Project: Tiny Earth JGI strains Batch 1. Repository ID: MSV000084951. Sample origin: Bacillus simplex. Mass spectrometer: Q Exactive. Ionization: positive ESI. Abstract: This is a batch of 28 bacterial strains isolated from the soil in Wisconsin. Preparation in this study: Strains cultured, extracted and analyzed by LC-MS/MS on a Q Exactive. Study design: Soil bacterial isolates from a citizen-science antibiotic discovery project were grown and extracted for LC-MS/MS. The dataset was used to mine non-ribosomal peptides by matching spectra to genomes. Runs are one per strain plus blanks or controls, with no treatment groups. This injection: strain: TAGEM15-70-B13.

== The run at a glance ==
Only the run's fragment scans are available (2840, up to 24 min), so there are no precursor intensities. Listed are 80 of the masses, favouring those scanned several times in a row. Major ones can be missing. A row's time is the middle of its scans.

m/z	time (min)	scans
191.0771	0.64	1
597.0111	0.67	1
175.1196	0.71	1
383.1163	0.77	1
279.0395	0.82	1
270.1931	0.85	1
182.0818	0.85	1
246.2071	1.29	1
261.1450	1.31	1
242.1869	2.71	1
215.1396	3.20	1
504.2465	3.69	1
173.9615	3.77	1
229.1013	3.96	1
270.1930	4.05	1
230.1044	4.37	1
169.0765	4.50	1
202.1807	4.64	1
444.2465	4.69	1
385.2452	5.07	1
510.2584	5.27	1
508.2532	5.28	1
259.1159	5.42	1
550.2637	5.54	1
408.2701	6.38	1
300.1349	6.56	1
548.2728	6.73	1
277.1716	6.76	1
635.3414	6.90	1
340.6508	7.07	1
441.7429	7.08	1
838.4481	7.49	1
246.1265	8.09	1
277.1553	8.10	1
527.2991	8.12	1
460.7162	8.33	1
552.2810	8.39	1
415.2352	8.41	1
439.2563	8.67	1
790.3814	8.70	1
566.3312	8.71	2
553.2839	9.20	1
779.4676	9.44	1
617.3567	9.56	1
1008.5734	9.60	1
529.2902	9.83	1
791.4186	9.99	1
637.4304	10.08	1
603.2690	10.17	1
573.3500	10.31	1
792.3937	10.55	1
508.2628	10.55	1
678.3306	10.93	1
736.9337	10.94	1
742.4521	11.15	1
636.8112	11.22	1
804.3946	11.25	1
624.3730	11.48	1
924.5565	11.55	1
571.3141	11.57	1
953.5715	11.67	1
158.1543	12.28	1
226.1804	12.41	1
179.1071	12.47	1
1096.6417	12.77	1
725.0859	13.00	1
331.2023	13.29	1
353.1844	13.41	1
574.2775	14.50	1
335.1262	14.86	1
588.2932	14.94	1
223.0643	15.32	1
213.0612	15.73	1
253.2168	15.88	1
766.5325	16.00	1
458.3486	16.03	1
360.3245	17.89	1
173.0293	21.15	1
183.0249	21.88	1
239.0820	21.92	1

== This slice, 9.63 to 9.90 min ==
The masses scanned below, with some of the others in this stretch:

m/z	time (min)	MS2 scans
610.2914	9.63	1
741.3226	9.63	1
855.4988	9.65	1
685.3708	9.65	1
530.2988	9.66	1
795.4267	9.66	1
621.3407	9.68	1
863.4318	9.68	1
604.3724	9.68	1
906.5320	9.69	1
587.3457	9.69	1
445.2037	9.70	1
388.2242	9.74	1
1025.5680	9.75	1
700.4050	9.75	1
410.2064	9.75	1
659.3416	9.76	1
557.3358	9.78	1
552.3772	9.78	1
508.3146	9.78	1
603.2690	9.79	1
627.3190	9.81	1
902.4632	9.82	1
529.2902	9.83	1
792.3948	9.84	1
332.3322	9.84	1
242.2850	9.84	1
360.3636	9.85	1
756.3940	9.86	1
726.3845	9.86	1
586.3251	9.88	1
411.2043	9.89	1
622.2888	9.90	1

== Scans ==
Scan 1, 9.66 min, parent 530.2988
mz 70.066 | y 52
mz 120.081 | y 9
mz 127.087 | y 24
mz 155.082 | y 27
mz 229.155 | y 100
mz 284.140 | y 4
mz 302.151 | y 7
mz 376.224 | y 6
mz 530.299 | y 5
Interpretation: Likely formula C27H39N5O6 ([M+H]+, ion C27H40N5O6+). Likely class: Polypeptides.
Peak assignments: 70.066: C4H8N+ | 120.081: C8H10N+ | 127.087: C6H11N2O+ | 155.082: C7H11N2O2+ | 229.155: C11H21N2O3+ | 302.151: C16H20N3O3+ | 376.224: C20H30N3O4+ | 530.299: C27H40N5O6+ (precursor)
Chance of each structure for C27H39N5O6 [M+H]+: 0.49 CCC(C)C(NC(=O)C1CCCN1C(=O)C(Cc1ccccc1)NC(=O)C1CCCN1C(=O)CN)C(=O)O | 0.21 CC(C)CC(NC(=O)C1CCCN1C(=O)C(Cc1ccccc1)NC(=O)C1CCCN1C(=O)CN)C(=O)O | 0.30 none of these

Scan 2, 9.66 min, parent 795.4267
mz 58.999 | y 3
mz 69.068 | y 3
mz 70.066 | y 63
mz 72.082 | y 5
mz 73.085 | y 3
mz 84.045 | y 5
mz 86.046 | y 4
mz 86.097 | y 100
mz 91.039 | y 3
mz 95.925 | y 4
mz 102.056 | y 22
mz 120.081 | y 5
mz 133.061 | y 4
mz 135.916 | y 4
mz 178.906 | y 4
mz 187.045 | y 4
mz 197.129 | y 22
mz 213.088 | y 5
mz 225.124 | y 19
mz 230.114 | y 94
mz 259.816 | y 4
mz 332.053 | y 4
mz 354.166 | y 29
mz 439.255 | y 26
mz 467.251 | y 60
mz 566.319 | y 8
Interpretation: Likely formula C36H58N8O12 ([M+H]+, ion C36H59N8O12+).
Peak assignments: 70.066: C4H8N+ | 72.082: C4H10N+ | 84.045: C4H6NO+ | 86.097: C5H12N+ | 102.056: C4H8NO2+ | 120.081: C8H10N+ | 133.061: C4H9N2O3+ | 197.129: C10H17N2O2+ | 213.088: C9H13N2O4+ | 225.124: C11H17N2O3+ | 230.114: C9H16N3O4+

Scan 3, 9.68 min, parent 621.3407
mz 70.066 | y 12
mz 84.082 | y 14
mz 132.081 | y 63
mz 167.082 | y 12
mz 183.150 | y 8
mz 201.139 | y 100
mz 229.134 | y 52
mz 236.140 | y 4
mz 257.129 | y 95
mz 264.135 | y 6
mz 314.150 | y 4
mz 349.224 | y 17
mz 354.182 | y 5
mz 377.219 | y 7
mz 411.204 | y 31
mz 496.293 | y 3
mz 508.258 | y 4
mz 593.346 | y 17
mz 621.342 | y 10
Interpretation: Likely formula C33H44N6O6 ([M+H]+, ion C33H45N6O6+). Likely class: Carboxylic acids and derivatives.
Peak assignments: 70.066: C4H8N+ | 84.082: C5H10N+ | 132.081: C9H10N+ | 167.082: C8H11N2O2+ | 183.150: C10H19N2O+ | 201.139: C13H17N2+ | 229.134: C14H17N2O+ | 257.129: C15H17N2O2+ | 264.135: C13H18N3O3+ | 349.224: C18H29N4O3+ | 354.182: C20H24N3O3+ | 377.219: C19H29N4O4+ | 411.204: C22H27N4O4+ | 508.258: C27H34N5O5+ | 593.346: C32H45N6O5+ | 621.342: C33H45N6O6+ (precursor)

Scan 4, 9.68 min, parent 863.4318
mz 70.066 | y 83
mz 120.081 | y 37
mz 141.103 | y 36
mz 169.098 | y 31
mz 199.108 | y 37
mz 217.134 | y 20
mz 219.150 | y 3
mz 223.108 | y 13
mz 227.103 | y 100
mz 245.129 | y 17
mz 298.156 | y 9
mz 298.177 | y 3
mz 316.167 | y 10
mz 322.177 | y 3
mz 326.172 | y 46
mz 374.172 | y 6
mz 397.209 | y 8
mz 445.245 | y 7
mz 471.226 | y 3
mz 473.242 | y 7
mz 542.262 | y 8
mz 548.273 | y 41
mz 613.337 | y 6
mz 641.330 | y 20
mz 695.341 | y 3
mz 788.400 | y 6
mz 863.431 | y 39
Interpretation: Likely formula C43H58N8O11 ([M+H]+, ion C43H59N8O11+).
Peak assignments: 70.066: C4H8N+ | 120.081: C8H10N+ | 141.103: C7H13N2O+ | 169.098: C8H13N2O2+ | 199.108: C9H15N2O3+ | 217.134: C13H17N2O+ | 223.108: C11H15N2O3+ | 227.103: C10H15N2O4+ | 245.129: C14H17N2O2+ | 298.156: C17H20N3O2+ | 316.167: C17H22N3O3+ | 326.172: C15H24N3O5+ | 374.172: C19H24N3O5+ | 548.273: C26H38N5O8+ | 641.330: C32H45N6O8+ | 788.400: C41H54N7O9+ | 863.431: C43H59N8O11+ (precursor)

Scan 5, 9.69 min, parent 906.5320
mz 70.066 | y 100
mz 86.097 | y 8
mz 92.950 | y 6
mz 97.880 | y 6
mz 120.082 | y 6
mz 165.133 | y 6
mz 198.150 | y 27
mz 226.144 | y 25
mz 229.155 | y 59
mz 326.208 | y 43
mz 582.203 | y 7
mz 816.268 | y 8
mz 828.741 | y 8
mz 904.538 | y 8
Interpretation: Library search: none. Formula: undetermined. Small ions: 120.082 C8H10N+, 86.097 C5H12N+.

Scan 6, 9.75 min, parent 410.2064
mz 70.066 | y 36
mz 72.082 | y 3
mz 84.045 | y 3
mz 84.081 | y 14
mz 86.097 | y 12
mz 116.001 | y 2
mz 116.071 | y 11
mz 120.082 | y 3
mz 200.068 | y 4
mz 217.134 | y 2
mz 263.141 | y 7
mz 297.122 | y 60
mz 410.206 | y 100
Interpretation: Best ion formula, uncertain: C21H29N3NaO4+.
Peak assignments: 70.066: C4H8N+ | 72.082: C4H10N+ | 84.045: C4H6NO+ | 84.081: C5H10N+ | 86.097: C5H12N+ | 116.071: C5H10NO2+ | 120.082: C8H10N+ | 200.068: C10H11NNaO2+ | 263.141: C14H19N2O3+ | 297.122: C15H18N2NaO3+ | 410.206: C21H29N3NaO4+ (precursor)

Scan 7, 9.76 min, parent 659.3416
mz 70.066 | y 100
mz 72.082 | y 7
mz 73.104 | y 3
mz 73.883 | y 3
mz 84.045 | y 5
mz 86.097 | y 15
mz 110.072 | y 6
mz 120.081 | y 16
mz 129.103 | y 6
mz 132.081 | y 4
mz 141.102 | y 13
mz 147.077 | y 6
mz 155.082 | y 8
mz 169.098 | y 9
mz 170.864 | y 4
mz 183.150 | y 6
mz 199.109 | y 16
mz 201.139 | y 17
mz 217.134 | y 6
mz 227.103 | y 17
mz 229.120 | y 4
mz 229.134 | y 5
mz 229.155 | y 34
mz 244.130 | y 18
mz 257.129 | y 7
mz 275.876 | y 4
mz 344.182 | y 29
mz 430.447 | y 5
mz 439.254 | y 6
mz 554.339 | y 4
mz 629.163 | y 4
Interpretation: Likely formula C32H46N6O9 ([M+H]+, ion C32H47N6O9+).
Peak assignments: 70.066: C4H8N+ | 72.082: C4H10N+ | 84.045: C4H6NO+ | 86.097: C5H12N+ | 110.072: C5H8N3+ | 120.081: C8H10N+ | 129.103: C6H13N2O+ | 132.081: C9H10N+ | 141.102: C7H13N2O+ | 147.077: C5H11N2O3+ | 155.082: C7H11N2O2+ | 169.098: C8H13N2O2+ | 183.150: C10H19N2O+ | 199.109: C9H15N2O3+ | 201.139: C13H17N2+ | 217.134: C13H17N2O+ | 227.103: C10H15N2O4+ | 229.134: C14H17N2O+ | 229.155: C11H21N2O3+ | 244.130: C10H18N3O4+ | 257.129: C15H17N2O2+ | 344.182: C15H26N3O6+ | 439.254: C16H35N6O8+

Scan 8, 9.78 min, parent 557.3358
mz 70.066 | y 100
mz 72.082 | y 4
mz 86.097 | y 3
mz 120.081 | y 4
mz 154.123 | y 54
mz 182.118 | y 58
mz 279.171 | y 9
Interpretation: Composition C30H45N4O6+; not identified further. Likely class: Polypeptides.
Peak assignments: 70.066: C4H8N+ | 72.082: C4H10N+ | 120.081: C8H10N+ | 154.123: C9H16NO+ | 182.118: C10H16NO2+ | 279.171: C15H23N2O3+

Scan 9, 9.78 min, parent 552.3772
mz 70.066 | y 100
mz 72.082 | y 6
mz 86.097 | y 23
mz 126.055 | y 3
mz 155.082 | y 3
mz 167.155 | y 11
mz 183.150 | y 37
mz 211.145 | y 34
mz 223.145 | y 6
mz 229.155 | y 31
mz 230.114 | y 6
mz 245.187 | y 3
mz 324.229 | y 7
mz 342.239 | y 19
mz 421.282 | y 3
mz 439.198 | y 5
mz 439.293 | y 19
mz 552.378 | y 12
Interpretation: Likely formula C28H49N5O6 ([M+H]+, ion C28H50N5O6+). Likely class: Carboxylic acids and derivatives.
Peak assignments: 70.066: C4H8N+ | 72.082: C4H10N+ | 86.097: C5H12N+ | 167.155: C10H19N2+ | 183.150: C10H19N2O+ | 211.145: C11H19N2O2+ | 223.145: C12H19N2O2+ | 229.155: C11H21N2O3+ | 230.114: C9H16N3O4+ | 324.229: C17H30N3O3+ | 342.239: C17H32N3O4+ | 439.293: C22H39N4O5+ | 552.378: C28H50N5O6+ (precursor)
Chance of each structure for C28H49N5O6 [M+H]+: 0.23 CC(C)CC(N)C(=O)N1CCCC1C(=O)NC(CC(C)C)C(=O)N1CCCC1C(=O)NC(CC(C)C)C(=O)O | 0.08 CCC(C)C(N)C(=O)N1CCCC1C(=O)NC(C(=O)N1CCCC1C(=O)NC(C(=O)O)C(C)CC)C(C)CC (in silico) | 0.69 none of these

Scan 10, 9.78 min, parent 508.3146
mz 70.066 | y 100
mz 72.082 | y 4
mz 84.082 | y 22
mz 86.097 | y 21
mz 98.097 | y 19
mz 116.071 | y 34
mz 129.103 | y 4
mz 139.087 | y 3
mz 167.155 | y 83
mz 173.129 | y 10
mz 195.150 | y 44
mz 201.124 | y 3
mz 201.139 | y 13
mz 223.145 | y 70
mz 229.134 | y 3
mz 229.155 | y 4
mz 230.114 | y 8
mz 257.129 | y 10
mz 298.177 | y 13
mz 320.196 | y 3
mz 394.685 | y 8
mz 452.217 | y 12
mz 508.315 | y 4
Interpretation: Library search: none. Formula: undetermined. Small ions: 173.129 C8H17N2O2+, 167.155 C10H19N2+, 116.071 C5H10NO2+, 98.097 C6H12N+, 86.097 C5H12N+, 84.082 C5H10N+.

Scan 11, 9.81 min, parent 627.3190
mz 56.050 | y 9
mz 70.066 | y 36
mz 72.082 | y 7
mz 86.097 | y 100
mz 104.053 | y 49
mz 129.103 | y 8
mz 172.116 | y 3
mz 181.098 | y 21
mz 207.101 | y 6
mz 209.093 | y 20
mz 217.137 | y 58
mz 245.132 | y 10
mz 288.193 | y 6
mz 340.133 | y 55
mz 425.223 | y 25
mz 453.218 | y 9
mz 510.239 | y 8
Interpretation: Likely formula C28H46N6O8S ([M+H]+, ion C28H47N6O8S+). Likely class: Polypeptides.
Peak assignments: 56.050: C3H6N+ | 70.066: C4H8N+ | 72.082: C4H10N+ | 86.097: C5H12N+ | 104.053: C4H10NS+ | 129.103: C6H13N2O+ | 181.098: C9H13N2O2+ | 209.093: C10H13N2O3+ | 217.137: C10H21N2OS+ | 288.193: C13H26N3O4+ | 340.133: C15H22N3O4S+ | 453.218: C21H33N4O5S+ | 510.239: C23H36N5O6S+
Chance of each structure for C28H46N6O8S [M+H]+: 0.18 CCC(C)C(NC(=O)C(CCSC)NC(=O)C1CCCN1C(=O)C1CCC(=O)N1)C(=O)NCC(=O)NC(C(=O)O)C(C)C (in silico) | 0.82 none of these

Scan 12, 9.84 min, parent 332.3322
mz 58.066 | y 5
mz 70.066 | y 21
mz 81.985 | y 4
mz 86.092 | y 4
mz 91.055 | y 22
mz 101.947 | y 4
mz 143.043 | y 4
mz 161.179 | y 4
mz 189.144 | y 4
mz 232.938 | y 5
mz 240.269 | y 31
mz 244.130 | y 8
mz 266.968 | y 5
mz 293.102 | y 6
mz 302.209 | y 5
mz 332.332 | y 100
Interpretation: Composition C23H42N+; not identified further. Likely class: Benzene and substituted derivatives.
Peak assignments: 58.066: C3H8N+ | 70.066: C4H8N+ | 91.055: C7H7+ | 240.269: C16H34N+ | 332.332: C23H42N+ (precursor)

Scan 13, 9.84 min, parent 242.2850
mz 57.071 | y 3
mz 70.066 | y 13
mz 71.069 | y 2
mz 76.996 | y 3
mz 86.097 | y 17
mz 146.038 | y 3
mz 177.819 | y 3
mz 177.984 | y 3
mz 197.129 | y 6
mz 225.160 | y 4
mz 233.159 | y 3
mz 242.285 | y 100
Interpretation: Composition C16H36N+; not identified further.

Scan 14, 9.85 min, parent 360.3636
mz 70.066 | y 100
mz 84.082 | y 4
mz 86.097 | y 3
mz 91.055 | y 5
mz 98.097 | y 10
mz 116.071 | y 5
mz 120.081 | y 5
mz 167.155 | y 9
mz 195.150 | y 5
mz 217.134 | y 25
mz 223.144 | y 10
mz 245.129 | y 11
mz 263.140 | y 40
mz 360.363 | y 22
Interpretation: Best ion formula, uncertain: C25H46N+.
Peak assignments: 70.066: C4H8N+ | 91.055: C7H7+ | 98.097: C6H12N+ | 120.081: C8H10N+ | 360.363: C25H46N+ (precursor)

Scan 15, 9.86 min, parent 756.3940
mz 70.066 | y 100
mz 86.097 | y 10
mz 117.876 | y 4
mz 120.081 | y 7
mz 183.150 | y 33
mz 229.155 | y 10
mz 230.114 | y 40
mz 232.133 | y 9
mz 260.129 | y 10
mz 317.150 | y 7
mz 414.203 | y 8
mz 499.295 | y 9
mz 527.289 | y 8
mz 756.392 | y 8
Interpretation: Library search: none. Formula: undetermined. Small ions: 120.081 C8H10N+, 86.097 C5H12N+.

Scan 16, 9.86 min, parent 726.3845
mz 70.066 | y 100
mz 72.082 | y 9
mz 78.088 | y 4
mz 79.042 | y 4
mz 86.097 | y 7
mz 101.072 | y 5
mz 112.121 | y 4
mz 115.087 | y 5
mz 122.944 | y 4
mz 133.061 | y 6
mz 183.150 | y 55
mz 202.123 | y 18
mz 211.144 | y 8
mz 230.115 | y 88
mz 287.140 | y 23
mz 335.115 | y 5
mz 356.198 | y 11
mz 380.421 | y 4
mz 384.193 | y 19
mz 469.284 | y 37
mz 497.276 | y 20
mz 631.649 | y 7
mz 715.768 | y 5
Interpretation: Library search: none. Formula: undetermined. Small ions: 115.087 C5H11N2O+, 101.072 C4H9N2O+, 86.097 C5H12N+, 72.082 C4H10N+.

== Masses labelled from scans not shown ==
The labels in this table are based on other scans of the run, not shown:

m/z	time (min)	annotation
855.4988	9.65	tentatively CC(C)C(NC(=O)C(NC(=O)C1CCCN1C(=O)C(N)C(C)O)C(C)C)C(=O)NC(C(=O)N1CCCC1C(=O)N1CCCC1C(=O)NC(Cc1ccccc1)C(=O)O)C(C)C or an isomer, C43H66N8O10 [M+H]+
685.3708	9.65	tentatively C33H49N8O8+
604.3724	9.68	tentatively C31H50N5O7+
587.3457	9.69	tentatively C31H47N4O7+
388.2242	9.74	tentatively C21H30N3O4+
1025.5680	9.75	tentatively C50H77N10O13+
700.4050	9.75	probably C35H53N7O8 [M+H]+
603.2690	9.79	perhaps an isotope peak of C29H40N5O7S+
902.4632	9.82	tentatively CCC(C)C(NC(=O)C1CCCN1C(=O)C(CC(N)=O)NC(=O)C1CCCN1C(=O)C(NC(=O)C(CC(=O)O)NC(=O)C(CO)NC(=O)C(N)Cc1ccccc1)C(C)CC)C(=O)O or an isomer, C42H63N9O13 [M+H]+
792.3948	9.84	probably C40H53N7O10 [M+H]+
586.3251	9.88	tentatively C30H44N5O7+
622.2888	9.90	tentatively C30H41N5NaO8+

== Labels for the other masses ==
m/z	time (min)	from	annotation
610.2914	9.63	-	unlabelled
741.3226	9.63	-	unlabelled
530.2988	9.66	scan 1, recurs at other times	probably C27H39N5O6 [M+H]+ (perhaps background, or a peak's tail)
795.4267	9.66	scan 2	probably C36H58N8O12 [M+H]+
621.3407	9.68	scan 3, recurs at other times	probably C33H44N6O6 [M+H]+ (perhaps background, or a peak's tail)
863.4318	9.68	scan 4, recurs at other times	probably C43H58N8O11 [M+H]+ (perhaps background, or a peak's tail)
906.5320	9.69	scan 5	unlabelled
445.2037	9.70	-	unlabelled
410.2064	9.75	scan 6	tentatively C21H29N3NaO4+
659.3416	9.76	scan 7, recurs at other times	probably C32H46N6O9 [M+H]+ (perhaps background, or a peak's tail)
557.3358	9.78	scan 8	C30H45N4O6+
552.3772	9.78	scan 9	probably C28H49N5O6 [M+H]+
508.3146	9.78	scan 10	unlabelled
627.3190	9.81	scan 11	probably C28H46N6O8S [M+H]+
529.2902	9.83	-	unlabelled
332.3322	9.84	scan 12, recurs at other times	C23H42N+ (perhaps background, or a peak's tail)
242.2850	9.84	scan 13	probably C16H36N+
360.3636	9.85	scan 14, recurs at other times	tentatively C25H46N+ (perhaps background, or a peak's tail)
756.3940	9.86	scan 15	unlabelled
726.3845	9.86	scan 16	unlabelled
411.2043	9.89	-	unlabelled